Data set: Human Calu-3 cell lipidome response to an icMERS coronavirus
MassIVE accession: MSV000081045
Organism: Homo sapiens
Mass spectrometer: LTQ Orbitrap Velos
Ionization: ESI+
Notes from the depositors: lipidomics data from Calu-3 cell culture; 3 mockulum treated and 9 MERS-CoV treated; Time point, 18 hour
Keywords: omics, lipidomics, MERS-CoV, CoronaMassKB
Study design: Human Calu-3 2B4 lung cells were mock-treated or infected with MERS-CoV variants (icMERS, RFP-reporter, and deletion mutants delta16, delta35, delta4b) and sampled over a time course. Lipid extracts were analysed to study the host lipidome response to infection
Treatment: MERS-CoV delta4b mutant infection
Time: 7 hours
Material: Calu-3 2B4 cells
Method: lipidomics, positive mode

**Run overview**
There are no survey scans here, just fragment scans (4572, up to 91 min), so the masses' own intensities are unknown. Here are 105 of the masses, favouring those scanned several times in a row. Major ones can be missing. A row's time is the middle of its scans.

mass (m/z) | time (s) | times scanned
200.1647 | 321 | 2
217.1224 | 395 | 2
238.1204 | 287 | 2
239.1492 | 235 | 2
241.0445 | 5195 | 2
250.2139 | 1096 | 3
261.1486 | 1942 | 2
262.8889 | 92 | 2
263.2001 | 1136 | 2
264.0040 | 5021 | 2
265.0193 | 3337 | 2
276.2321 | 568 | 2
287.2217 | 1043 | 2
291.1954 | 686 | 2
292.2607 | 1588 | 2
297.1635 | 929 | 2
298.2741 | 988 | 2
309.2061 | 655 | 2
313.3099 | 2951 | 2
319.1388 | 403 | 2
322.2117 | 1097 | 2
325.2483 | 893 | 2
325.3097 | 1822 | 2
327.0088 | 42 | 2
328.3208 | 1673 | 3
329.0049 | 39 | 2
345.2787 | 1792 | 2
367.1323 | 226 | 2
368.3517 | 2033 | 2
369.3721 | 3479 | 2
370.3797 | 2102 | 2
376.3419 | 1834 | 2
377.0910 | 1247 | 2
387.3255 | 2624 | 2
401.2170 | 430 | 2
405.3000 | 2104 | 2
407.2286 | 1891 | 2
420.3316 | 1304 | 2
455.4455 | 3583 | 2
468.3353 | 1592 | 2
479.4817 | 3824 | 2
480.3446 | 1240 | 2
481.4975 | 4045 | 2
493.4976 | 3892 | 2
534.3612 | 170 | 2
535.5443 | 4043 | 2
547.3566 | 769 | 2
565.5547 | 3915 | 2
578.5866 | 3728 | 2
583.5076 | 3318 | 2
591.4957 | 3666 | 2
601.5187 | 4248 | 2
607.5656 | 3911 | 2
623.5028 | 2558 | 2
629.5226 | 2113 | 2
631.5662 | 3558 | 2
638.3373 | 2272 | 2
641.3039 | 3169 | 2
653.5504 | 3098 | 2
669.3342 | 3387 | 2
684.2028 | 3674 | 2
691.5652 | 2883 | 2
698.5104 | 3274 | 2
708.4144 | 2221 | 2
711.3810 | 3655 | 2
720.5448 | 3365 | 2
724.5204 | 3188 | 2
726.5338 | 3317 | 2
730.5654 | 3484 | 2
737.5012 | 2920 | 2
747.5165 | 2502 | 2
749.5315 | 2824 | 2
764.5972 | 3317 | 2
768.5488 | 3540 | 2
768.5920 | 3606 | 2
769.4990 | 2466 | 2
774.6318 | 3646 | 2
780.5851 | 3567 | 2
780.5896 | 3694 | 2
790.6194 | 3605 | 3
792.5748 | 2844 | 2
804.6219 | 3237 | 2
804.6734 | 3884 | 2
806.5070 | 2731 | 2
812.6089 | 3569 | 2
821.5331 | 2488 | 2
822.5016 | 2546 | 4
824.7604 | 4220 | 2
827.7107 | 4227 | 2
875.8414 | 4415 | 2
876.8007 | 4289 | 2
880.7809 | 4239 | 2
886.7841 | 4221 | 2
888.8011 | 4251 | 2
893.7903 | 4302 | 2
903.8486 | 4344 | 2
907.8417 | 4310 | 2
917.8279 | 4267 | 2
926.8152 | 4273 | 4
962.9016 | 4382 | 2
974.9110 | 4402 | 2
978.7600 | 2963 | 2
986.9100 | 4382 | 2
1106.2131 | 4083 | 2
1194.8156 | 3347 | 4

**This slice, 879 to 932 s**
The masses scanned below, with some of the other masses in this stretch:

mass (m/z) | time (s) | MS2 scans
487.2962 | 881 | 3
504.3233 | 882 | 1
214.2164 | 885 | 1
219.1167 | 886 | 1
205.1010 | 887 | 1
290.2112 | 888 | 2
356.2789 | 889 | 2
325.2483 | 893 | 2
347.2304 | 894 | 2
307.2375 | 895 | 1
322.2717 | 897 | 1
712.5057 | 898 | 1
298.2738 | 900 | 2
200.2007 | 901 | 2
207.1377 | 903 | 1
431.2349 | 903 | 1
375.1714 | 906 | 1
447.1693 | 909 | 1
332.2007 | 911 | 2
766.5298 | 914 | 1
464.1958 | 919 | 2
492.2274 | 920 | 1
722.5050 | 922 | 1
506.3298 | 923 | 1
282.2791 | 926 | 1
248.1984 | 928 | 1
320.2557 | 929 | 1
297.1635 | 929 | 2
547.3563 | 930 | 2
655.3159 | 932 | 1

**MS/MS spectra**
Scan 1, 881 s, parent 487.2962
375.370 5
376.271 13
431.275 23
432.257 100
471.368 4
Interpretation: C29H44O4P+; most likely C29H43O4P as [M+H]+. No structure assigned. A better scan would help confirm this. Confidence 0.87.
Candidates for C29H43O4P [M+H]+, with the chance of each: CC(C)(C)c1cc2c(c(C(C)(C)C)c1)OP(=O)(O)Oc1c(cc(C(C)(C)C)cc1C(C)(C)C)C2 (0.43); CC(C)(C)c1ccc2c(C(C)(C)C)c1Cc1c(C(C)(C)C)ccc(c1C(C)(C)C)OP(=O)(O)O2 (0.03); COP1(=O)Oc2c(cc(C(C)(C)C)cc2C(C)(C)C)-c2cc(C(C)(C)C)cc(C(C)(C)C)c2O1 (0.03); CC(C)(C)c1cc2c(c(C(C)(C)C)c1)Cc1c(cc(C(C)(C)C)cc1C(C)(C)C)OP(=O)(O)O2 (0.03); not listed (0.48)

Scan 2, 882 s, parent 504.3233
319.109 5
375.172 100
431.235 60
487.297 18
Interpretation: Tentative composition C29H47NO4P+. Confidence 0.59.
Peak assignments: 319.109 C17H20O4P+ (loss of C12H27N); 375.172 C21H28O4P+ (loss of C8H19N); 431.235 C25H36O4P+ (loss of C4H11N); 487.297 C29H44O4P+ (loss of NH3)
Candidates for C29H43O4P [M+NH4]+, with the chance of each: CC(C)(C)c1cc2c(c(C(C)(C)C)c1)OP(=O)(O)Oc1c(cc(C(C)(C)C)cc1C(C)(C)C)C2 (0.47); not listed (0.53)

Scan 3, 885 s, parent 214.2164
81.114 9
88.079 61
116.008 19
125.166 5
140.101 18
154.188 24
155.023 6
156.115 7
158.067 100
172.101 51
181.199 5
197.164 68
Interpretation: Tentative composition C13H28NO+. A better scan would help confirm this. Much of the strong signal is not assigned to this ion.

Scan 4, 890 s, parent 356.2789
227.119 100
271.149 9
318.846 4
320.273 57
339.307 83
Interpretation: The ion is C20H38NO4+. A better scan would help confirm this. Much of the strong signal is not assigned to this ion.

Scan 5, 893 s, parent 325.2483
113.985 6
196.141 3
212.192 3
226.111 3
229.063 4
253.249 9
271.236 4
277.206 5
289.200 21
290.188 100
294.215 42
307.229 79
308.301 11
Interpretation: Tentative composition C18H33N2O3+. This ion alone may not settle the call. Much of the strong signal is not assigned to this ion.

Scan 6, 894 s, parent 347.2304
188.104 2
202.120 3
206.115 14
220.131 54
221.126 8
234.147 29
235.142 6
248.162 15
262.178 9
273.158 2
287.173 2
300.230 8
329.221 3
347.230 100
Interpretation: Tentative composition C18H32N2NaO3+. Confidence 0.56.
Peak assignments: 202.120 C11H17NNaO+ (loss of C7H15NO2); 206.115 C10H17NNaO2+ (loss of C8H15NO); 220.131 C11H19NNaO2+ (loss of C7H13NO); 221.126 C10H18N2NaO2+ (loss of C8H14O); 234.147 C12H21NNaO2+ (loss of C6H11NO); 235.142 C11H20N2NaO2+ (loss of C7H12O); 248.162 C13H23NNaO2+ (loss of C5H9NO); 262.178 C14H25NNaO2+ (loss of C4H7NO); 273.158 C14H22N2NaO2+ (loss of C4H10O); 329.221 C18H30N2NaO2+ (loss of H2O); 347.230 C18H32N2NaO3+ (precursor)

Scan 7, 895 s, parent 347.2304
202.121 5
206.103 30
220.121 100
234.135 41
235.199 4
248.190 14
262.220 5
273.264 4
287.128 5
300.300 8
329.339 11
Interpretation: Tentative composition C18H32N2NaO3+. This ion alone may not settle the call.

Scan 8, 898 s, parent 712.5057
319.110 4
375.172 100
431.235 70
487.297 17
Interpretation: Tentative formulas, best first: C43H71NO5P+ 0.29.

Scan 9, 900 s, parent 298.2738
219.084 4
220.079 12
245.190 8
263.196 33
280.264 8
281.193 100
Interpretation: Tentative composition C18H36NO2+. Much of the strong signal is not assigned to this ion.

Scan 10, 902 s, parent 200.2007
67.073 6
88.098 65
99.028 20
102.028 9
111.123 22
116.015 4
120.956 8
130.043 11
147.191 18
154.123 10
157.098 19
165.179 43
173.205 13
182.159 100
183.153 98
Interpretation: Tentative composition C12H26NO+. Much of the strong signal is not assigned to this ion.

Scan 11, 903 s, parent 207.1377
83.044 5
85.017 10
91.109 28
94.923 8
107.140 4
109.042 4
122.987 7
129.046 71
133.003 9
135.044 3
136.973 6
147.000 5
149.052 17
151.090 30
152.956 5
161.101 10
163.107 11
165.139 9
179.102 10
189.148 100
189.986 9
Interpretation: The ion is C13H19O2+. A better scan would help confirm this. Much of the strong signal is not assigned to this ion.

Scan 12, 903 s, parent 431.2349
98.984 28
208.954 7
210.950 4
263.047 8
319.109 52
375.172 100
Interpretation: Tentative formulas, best first: C25H36O4P+ 0.23. Losses from the precursor: C4H8 to 375.172.

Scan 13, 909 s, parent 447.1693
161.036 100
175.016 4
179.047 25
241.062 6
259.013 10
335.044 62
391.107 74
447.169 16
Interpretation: Tentative formulas, best first: C20H33O7P2+ 0.42; C25H29NaO4P+ 0.11. Losses from the precursor: C4H8 to 391.107.

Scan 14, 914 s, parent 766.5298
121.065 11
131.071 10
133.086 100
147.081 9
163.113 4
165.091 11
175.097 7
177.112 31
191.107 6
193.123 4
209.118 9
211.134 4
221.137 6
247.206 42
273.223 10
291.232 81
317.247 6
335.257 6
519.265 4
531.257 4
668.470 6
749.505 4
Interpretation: [M+NH4]+ of C39H72O13; a weak lead is CCCCCCCCCc1ccc(OCCOCCOCCOCCOCCOCCOCCOCCOCCOCCOCCOCCO)cc1 or something close to it. Confidence 0.52. Class: Phenol ethers.
Peak assignments: 121.065 C8H9O+; 131.071 C6H11O3+; 133.086 C6H13O3+; 147.081 C10H11O+; 165.091 C10H13O2+; 175.097 C8H15O4+; 177.112 C8H17O4+; 191.107 C12H15O2+; 193.123 C12H17O2+; 209.118 C12H17O3+; 247.206 C17H27O+; 273.223 C19H29O+; 291.232 C19H31O2+; 317.247 C21H33O2+; 335.257 C21H35O3+
Candidates for C39H72O13 [M+NH4]+, with the chance of each: CCCCCCCCCc1ccc(OCCOCCOCCOCCOCCOCCOCCOCCOCCOCCOCCOCCO)cc1 (0.36); CCC(C)CCC(CC)c1ccc(OCCOCCOCCOCCOCCOCCOCCOCCOCCOCCOCCOCCO)cc1 (0.04); CCCCCCC(C)(C)c1ccc(OCCOCCOCCOCCOCCOCCOCCOCCOCCOCCOCCOCCO)cc1 (0.03); not listed (0.57)

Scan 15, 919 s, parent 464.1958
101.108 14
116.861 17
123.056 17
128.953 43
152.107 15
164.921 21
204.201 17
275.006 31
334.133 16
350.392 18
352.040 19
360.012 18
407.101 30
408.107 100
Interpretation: Fragments with one fitting formula: 152.107 C9H14NO+, 123.056 C6H7N2O+, 101.108 C5H13N2+.

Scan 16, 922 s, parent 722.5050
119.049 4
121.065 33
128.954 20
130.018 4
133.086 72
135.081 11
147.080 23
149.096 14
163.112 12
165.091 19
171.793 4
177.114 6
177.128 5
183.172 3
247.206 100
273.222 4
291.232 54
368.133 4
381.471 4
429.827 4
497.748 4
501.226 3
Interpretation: [M+NH4]+ of C37H68O12; a weak lead is CCCCCCCCCc1ccc(OCCOCCOCCOCCOCCOCCOCCOCCOCCOCCOCCO)cc1 or something close to it. Confidence 0.52. Class: Phenol ethers.
Peak assignments: 121.065 C8H9O+; 133.086 C6H13O3+; 135.081 C9H11O+; 147.080 C10H11O+; 149.096 C10H13O+; 163.112 C11H15O+; 165.091 C10H13O2+; 177.128 C12H17O+; 247.206 C17H27O+; 273.222 C19H29O+; 291.232 C19H31O2+; 368.133 C17H22NO8+
Candidates for C37H68O12 [M+NH4]+, with the chance of each: CCCCCCCCCc1ccc(OCCOCCOCCOCCOCCOCCOCCOCCOCCOCCOCCO)cc1 (0.39); CCCCCCC(C)(C)c1ccc(OCCOCCOCCOCCOCCOCCOCCOCCOCCOCCOCCO)cc1 (0.05); CCC(C)CCC(CC)c1ccc(OCCOCCOCCOCCOCCOCCOCCOCCOCCOCCOCCO)cc1 (0.05); CCCCCC(C)(CC)c1ccc(OCCOCCOCCOCCOCCOCCOCCOCCOCCOCCOCCO)cc1 (0.04); not listed (0.47)

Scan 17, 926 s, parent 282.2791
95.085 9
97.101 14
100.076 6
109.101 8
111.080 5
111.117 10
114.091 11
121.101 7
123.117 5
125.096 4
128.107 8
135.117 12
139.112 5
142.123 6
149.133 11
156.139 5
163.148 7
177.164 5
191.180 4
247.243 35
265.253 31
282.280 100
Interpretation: A weak lead: FA 18:1 amide, C18H35NO, [M+H]+. Confidence 0.61.
Peak assignments: 95.085 C7H11+ (loss of C11H25NO); 97.101 C7H13+ (loss of C11H23NO); 100.076 C5H10NO+ (loss of C13H26); 109.101 C8H13+ (loss of C10H23NO); 111.080 C7H11O+ (loss of C11H25N); 111.117 C8H15+ (loss of C10H21NO); 114.091 C6H12NO+ (loss of C12H24); 121.101 C9H13+; 123.117 C9H15+ (loss of C9H21NO); 125.096 C8H13O+ (loss of C10H23N); 128.107 C7H14NO+ (loss of C11H22); 135.117 C10H15+; 139.112 C9H15O+ (loss of C9H21N); 142.123 C8H16NO+ (loss of C10H20); 149.133 C11H17+; 156.139 C9H18NO+ (loss of C9H18); 247.243 C18H31+ (loss of H2O + NH3); 265.253 C18H33O+ (loss of NH3); 282.280 C18H36NO+ (precursor)

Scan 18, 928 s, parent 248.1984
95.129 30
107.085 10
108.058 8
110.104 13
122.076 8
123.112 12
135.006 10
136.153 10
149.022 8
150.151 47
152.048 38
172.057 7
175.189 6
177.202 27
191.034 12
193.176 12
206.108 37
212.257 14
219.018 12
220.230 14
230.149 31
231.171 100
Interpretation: The ion is C14H27NNaO+. This ion alone may not settle the call. Much of the strong signal is not assigned to this ion.

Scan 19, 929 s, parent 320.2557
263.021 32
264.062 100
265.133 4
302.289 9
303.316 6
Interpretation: The ion is C18H35NNaO2+. This ion alone may not settle the call. Much of the strong signal is not assigned to this ion.

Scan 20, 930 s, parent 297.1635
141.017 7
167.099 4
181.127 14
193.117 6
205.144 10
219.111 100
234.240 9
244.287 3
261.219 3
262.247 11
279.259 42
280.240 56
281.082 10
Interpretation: The ion is C23H21+. A better scan would help confirm this. Much of the strong signal is not assigned to this ion.

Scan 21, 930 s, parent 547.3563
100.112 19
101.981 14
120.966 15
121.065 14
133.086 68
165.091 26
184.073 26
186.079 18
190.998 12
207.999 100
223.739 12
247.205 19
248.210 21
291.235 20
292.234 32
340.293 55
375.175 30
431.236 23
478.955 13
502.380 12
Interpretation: Fragments with one fitting formula: 133.086 C6H13O3+, 121.065 C8H9O+, 100.112 C6H14N+.

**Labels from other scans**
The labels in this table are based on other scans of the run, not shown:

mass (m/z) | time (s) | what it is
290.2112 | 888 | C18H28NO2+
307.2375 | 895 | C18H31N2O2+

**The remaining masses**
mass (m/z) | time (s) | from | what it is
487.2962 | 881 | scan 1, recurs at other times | probably C29H43O4P [M+H]+ (perhaps background, or a peak's tail)
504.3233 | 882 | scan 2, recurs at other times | tentatively C29H47NO4P+ (perhaps background, or a peak's tail)
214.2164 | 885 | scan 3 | tentatively C13H28NO+ (the spectrum may be mixed)
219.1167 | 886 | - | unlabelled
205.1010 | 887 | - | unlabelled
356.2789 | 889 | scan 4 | probably C20H38NO4+ (the spectrum may be mixed)
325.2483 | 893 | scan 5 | tentatively C18H33N2O3+ (the spectrum may be mixed)
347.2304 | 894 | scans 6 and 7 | tentatively C18H32N2NaO3+
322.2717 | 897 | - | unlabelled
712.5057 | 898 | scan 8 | unlabelled
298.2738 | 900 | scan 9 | tentatively C18H36NO2+ (the spectrum may be mixed)
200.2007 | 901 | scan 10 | tentatively C12H26NO+ (the spectrum may be mixed)
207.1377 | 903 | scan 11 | probably C13H19O2+ (the spectrum may be mixed)
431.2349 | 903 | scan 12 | unlabelled
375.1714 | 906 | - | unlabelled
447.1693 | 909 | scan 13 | unlabelled
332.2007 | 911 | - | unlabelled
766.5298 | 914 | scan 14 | tentatively CCCCCCCCCc1ccc(OCCOCCOCCOCCOCCOCCOCCOCCOCCOCCOCCOCCO)cc1 or an isomer, C39H72O13 [M+NH4]+, usually a lab contaminant
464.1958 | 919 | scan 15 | unlabelled
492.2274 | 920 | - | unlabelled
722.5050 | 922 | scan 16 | tentatively CCCCCCCCCc1ccc(OCCOCCOCCOCCOCCOCCOCCOCCOCCOCCOCCO)cc1 or an isomer, C37H68O12 [M+NH4]+, usually a lab contaminant
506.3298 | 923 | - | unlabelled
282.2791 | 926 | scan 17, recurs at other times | tentatively FA 18:1 amide, C18H35NO [M+H]+, usually a lab contaminant (perhaps background, or a peak's tail)
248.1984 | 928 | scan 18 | probably C14H27NNaO+ (the spectrum may be mixed)
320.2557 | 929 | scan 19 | probably C18H35NNaO2+ (the spectrum may be mixed)
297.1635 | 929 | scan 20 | probably C23H21+ (the spectrum may be mixed)
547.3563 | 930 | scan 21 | unlabelled
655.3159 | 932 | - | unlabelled